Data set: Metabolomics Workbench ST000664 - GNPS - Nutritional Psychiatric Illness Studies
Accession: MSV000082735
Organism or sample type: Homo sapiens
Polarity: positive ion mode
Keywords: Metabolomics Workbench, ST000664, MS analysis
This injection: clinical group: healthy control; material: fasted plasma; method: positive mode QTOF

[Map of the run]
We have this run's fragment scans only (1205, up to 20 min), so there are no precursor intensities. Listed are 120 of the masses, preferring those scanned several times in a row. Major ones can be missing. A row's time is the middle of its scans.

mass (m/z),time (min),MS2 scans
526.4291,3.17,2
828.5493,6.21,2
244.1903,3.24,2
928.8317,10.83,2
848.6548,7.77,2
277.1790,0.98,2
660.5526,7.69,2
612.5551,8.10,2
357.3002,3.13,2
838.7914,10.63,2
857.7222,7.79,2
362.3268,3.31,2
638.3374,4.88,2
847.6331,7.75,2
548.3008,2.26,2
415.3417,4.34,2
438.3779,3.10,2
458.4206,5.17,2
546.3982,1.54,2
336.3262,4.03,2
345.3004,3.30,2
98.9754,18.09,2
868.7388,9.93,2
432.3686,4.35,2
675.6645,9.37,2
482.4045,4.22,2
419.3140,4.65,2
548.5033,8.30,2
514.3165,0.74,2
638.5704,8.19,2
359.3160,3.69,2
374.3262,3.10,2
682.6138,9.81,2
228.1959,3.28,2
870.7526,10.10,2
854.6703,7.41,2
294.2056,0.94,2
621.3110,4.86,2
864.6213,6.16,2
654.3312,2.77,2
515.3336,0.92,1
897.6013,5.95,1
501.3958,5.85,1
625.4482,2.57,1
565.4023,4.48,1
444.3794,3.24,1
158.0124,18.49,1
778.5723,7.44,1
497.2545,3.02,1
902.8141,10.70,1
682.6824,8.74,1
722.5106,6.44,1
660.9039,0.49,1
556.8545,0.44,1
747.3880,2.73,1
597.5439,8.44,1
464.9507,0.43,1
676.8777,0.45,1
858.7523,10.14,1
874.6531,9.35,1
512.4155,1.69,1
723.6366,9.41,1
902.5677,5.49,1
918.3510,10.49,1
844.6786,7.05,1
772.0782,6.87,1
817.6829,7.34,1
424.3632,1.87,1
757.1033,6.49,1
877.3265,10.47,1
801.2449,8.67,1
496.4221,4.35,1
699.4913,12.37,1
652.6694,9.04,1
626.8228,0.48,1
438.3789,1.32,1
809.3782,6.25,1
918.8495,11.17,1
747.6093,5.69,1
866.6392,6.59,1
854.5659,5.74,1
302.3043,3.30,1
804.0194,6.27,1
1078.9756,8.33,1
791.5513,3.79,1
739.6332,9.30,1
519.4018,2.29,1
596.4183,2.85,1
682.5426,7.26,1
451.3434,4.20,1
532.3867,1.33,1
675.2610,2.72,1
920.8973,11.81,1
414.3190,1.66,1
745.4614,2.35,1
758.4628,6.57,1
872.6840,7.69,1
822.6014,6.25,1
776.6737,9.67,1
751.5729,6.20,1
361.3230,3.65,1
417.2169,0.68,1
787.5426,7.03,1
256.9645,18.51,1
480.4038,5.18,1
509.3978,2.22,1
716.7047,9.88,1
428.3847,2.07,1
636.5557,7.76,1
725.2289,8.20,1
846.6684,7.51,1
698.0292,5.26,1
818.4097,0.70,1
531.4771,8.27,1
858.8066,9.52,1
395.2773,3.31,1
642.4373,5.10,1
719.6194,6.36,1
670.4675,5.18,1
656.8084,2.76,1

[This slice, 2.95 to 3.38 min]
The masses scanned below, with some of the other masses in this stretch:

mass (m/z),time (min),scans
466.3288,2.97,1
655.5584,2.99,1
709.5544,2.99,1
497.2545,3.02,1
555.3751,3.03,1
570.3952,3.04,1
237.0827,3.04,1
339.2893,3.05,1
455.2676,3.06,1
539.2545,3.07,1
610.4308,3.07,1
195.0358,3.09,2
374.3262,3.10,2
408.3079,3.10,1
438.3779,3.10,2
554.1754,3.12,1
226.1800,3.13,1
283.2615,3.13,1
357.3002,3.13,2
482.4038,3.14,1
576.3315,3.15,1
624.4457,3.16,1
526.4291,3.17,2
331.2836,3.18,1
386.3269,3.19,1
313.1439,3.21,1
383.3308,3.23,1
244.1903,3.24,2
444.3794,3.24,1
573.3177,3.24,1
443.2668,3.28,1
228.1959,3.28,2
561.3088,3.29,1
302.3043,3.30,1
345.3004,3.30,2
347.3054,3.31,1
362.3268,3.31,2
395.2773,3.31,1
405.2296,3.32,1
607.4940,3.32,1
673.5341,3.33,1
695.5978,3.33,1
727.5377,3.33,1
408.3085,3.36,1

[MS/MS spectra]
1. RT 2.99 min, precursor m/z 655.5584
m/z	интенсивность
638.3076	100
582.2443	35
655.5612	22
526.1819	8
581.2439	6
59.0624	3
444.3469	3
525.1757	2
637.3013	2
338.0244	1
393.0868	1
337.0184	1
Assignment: Ion formula probably C38H75N2O6+. Another ion of the same compound would help confirm this. Some main peaks are unassigned, so the spectrum may be mixed.

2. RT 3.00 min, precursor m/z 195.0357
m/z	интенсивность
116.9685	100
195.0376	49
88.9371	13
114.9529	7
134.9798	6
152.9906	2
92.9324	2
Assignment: Reads as inorganic or metal-containing ion.

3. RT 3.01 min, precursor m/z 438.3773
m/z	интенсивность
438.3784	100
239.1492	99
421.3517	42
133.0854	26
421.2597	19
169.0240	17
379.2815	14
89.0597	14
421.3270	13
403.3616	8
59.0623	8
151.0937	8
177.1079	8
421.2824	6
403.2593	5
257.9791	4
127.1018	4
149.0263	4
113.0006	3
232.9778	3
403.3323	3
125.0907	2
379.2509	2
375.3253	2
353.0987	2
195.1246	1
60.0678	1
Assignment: Ion C23H52NO6+, likely [M+NH4]+ of C23H48O6; structure open. Likely class: Organooxygen compounds. This scan alone may not settle the call.
Peak assignments: 438.3784 C23H52NO6+ (precursor); 421.3517 C23H49O6+ loss of NH3; 239.1492 C10H23O6+
Chance of each structure for C23H48O6 [M+NH4]+: 2-[2-[2-[2-(2-tridecoxyethoxy)ethoxy]ethoxy]ethoxy]ethanol, CCCCCCCCCCCCCOCCOCCOCCOCCOCCO (34%); other (66%)

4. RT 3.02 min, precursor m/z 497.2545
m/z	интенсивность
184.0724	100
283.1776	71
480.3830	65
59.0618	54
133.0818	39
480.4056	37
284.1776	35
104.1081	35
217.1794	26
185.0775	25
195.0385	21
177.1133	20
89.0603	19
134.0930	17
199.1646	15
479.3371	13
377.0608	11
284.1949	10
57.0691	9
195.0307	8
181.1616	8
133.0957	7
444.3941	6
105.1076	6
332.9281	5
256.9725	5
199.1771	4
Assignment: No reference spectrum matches. No formula scored well. Low-mass fragments fit 104.1081 C5H14NO+, 89.0603 C4H9O2+, 57.0691 C4H9+. Possible markers: 104.1081 (choline), 89.0603 (polyethylene glycol unit).

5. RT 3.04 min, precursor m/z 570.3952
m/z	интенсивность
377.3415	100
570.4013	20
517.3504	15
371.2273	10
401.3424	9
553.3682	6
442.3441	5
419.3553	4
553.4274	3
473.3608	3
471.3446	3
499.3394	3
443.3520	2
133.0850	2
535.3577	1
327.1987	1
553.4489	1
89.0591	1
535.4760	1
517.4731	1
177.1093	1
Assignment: [M+NH4]+ of C31H52O8; a weak lead is CCCCCCCCCCCCCCCCCCCc1cc(O)cc(OC2OC(C(=O)O)C(O)C(O)C2O)c1 or something close to it.
Peak assignments: 570.4013 C31H56NO8+ (precursor); 517.3504 C31H49O6+ loss of 2 H2O + NH3; 401.3424 C27H45O2+; 377.3415 C25H45O2+

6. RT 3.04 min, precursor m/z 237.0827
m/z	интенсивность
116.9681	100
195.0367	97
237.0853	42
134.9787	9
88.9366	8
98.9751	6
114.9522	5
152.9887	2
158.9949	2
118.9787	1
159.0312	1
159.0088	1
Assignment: Reads as inorganic or metal-containing ion.

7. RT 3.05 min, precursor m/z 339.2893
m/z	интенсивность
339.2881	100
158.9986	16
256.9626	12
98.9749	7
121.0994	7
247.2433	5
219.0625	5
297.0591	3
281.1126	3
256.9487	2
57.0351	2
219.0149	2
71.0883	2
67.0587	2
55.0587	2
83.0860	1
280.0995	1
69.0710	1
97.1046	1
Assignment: Ion formula probably C21H39O3+. This scan alone may not settle the call.

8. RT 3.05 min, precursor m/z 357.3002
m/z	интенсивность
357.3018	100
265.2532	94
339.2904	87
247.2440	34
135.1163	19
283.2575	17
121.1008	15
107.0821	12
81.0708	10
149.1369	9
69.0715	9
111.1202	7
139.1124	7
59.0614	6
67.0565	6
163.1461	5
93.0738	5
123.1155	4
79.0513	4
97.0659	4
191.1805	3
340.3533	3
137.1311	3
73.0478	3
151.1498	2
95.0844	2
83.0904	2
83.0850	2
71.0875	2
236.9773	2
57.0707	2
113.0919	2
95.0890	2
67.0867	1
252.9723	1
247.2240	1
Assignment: Composition C21H41O4+; not identified further. Likely class: Glycerolipids.
Peak assignments: 357.3018 C21H41O4+ (precursor); 339.2904 C21H39O3+ loss of H2O; 265.2532 C18H33O+ loss of C3H8O3; 247.2440 C18H31+; 139.1124 C9H15O+; 135.1163 C10H15+; 121.1008 C9H13+; 81.0708 C6H9+

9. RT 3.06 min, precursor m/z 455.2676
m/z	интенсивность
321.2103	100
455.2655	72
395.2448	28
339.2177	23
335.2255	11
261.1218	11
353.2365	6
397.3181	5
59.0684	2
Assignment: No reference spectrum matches. Candidate ion formulas, none certain: C22H39N4O4S+, score 0.11.

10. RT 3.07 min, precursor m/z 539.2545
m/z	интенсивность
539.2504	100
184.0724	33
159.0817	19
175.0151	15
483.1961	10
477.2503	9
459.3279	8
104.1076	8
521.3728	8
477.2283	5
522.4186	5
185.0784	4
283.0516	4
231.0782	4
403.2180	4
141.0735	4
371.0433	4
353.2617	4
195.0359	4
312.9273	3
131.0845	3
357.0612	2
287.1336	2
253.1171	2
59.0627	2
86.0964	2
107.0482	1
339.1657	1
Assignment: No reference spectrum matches. No formula scored well. Low-mass fragments fit 104.1076 C5H14NO+, 86.0964 C5H12N+. Possible markers: 104.1076 (choline).

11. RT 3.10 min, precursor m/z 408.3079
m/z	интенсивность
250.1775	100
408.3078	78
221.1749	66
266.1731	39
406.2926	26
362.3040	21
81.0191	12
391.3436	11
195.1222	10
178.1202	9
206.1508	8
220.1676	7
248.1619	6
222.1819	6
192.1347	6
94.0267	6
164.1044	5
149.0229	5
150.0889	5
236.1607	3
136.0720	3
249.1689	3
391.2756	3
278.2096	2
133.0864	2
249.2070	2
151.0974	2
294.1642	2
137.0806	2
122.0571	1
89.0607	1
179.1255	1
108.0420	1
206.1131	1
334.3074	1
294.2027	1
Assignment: Ion formula probably C24H42NO4+. This scan alone may not settle the call.

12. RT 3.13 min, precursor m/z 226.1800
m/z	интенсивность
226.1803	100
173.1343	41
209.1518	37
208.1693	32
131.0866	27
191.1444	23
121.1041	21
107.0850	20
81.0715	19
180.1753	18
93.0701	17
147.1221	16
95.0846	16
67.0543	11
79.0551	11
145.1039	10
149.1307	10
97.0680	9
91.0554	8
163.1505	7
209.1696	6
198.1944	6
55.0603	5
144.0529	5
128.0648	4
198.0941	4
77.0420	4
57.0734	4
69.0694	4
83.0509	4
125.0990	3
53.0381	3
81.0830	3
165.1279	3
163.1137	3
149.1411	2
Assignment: Ion C13H24NO2+, likely [M+H]+ of C13H23NO2; structure open.

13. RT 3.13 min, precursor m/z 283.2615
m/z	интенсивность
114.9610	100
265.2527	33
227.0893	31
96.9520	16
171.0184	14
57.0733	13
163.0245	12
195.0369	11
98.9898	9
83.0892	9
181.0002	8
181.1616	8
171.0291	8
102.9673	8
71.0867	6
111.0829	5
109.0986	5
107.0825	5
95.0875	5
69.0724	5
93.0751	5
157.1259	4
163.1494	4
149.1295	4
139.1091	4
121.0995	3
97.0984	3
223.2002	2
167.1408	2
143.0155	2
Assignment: Composition C18H35O2+; not identified further. Possibly formed in the source. Some main peaks are unassigned, so the spectrum may be mixed.

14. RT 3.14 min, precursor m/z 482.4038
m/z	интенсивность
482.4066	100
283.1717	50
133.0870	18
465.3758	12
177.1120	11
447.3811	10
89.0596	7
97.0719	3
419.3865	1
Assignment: Ion C25H56NO7+, likely [M+NH4]+ of C25H52O7; structure open.

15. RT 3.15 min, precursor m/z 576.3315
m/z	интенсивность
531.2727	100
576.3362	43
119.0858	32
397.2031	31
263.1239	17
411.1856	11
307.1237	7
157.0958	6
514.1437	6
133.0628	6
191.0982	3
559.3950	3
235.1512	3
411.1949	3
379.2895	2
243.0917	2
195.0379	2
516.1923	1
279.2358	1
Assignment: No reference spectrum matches. No formula scored well. Mass differences fit C2H7N to 531.2727. Low-mass fragments fit 119.0858 C9H11+.

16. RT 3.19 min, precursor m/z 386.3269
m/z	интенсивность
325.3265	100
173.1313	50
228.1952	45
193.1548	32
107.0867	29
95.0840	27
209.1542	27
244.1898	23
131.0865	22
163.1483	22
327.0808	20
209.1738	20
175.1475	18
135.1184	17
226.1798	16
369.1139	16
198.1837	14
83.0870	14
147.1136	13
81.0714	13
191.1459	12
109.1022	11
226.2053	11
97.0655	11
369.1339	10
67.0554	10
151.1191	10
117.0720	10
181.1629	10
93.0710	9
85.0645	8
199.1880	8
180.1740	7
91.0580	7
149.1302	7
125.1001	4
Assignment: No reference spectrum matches. No formula scored well. Low-mass fragments fit 163.1483 C12H19+, 131.0865 C10H11+, 109.1022 C8H13+, 107.0867 C8H11+, 97.0655 C6H9O+, 93.0710 C7H9+, 67.0554 C5H7+.

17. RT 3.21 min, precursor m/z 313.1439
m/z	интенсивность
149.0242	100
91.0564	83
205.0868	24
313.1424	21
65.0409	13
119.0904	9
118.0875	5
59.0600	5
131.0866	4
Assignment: Likely Benzyl butyl phthalate, CCCCOC(=O)c1ccccc1C(=O)OCc1ccccc1 or a close isomer (C19H20O4, [M+H]+). Likely class: Benzene and substituted derivatives. This scan alone may not settle the call.
Peak assignments: 313.1424 C19H21O4+ (precursor); 205.0868 C12H13O3+; 149.0242 C8H5O3+

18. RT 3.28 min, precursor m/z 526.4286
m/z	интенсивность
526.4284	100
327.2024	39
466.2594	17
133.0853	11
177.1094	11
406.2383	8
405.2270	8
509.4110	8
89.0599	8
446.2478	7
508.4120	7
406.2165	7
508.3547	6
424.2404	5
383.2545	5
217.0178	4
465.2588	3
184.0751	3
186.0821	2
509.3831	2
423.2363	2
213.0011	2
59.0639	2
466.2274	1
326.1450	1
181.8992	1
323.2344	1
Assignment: Ion formula probably C27H60NO8+. This scan alone may not settle the call.

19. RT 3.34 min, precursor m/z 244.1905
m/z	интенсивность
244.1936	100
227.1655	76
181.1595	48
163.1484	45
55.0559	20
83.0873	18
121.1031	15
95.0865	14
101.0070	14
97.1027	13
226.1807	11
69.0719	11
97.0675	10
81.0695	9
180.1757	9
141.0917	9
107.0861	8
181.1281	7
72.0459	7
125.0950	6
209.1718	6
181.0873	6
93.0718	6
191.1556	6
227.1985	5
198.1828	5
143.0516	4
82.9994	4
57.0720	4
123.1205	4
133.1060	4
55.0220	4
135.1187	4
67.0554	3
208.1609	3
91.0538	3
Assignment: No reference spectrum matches. Candidate ion formulas, none certain: C13H26NO3+, score 0.94. The first would be C13H25NO3 as [M+H]+. Under C13H26NO3+: fragments: 227.1655 C13H23O3+, 226.1807 C13H24NO2+, 181.1595 C12H21O+, 180.1757 C12H22N+, 163.1484 C12H19+, 141.0917 C8H13O2+, 125.0950 C8H13O+, 107.0861 C8H11+, 95.0865 C7H11+, 91.0538 C7H7+, 81.0695 C6H9+, 67.0554 C5H7+. Mass differences fit NH3 to 227.1655, H2O to 226.1807, CH2O2 + H2O to 180.1757.

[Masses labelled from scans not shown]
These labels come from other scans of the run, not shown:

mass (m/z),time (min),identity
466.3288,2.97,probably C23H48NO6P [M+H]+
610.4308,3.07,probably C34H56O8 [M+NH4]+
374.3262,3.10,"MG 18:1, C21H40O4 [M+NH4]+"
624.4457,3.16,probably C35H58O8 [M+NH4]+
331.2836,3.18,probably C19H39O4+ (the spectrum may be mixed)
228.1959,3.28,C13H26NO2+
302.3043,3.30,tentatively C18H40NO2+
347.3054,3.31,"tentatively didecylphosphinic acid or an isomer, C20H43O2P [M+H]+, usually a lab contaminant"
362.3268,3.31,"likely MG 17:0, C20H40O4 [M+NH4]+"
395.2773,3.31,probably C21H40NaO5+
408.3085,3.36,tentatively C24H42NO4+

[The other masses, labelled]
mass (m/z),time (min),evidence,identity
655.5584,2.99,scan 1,tentatively C38H75N2O6+ (the spectrum may be mixed)
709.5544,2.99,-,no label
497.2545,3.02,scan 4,no label
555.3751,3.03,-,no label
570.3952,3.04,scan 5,"tentatively CCCCCCCCCCCCCCCCCCCc1cc(O)cc(OC2OC(C(=O)O)C(O)C(O)C2O)c1 or an isomer, C31H52O8 [M+NH4]+"
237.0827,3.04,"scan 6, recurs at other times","probably an inorganic or metal-containing ion (perhaps background, or a peak's tail)"
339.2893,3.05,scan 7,tentatively C21H39O3+
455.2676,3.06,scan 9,no label
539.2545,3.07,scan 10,no label
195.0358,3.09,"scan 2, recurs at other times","probably an inorganic or metal-containing ion (perhaps background, or a peak's tail)"
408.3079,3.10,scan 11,tentatively C24H42NO4+
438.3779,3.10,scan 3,probably C23H48O6 [M+NH4]+
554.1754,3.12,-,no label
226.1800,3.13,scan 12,probably C13H23NO2 [M+H]+
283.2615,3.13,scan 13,probably C18H35O2+ (the spectrum may be mixed)
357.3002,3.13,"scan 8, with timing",probably [M+H]+ of the molecule that gives 374.3262 (MG 18:1)
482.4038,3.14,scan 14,probably C25H52O7 [M+NH4]+
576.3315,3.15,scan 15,no label
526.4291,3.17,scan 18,tentatively C27H60NO8+
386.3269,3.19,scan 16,no label
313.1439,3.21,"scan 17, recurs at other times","likely Benzyl butyl phthalate or an isomer, C19H20O4 [M+H]+, usually a lab contaminant (perhaps background, or a peak's tail)"
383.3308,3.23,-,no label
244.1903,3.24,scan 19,no label
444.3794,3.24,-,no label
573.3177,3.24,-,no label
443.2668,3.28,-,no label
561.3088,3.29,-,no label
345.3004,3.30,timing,probably [M+H]+ of the molecule that gives 362.3268 (likely MG 17:0)
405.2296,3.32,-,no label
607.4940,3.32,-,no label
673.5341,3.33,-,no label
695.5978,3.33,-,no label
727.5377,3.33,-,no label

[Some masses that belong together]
- At 3.10 min, 2 masses probably come from one molecule, MG 18:1 (C21H40O4): 374.3262 [M+NH4]+ and 357.3002 [M+H]+.
- At 3.31 min, 2 masses probably come from one molecule, likely MG 17:0 (C20H40O4): 362.3268 [M+NH4]+ and 345.3004 [M+H]+.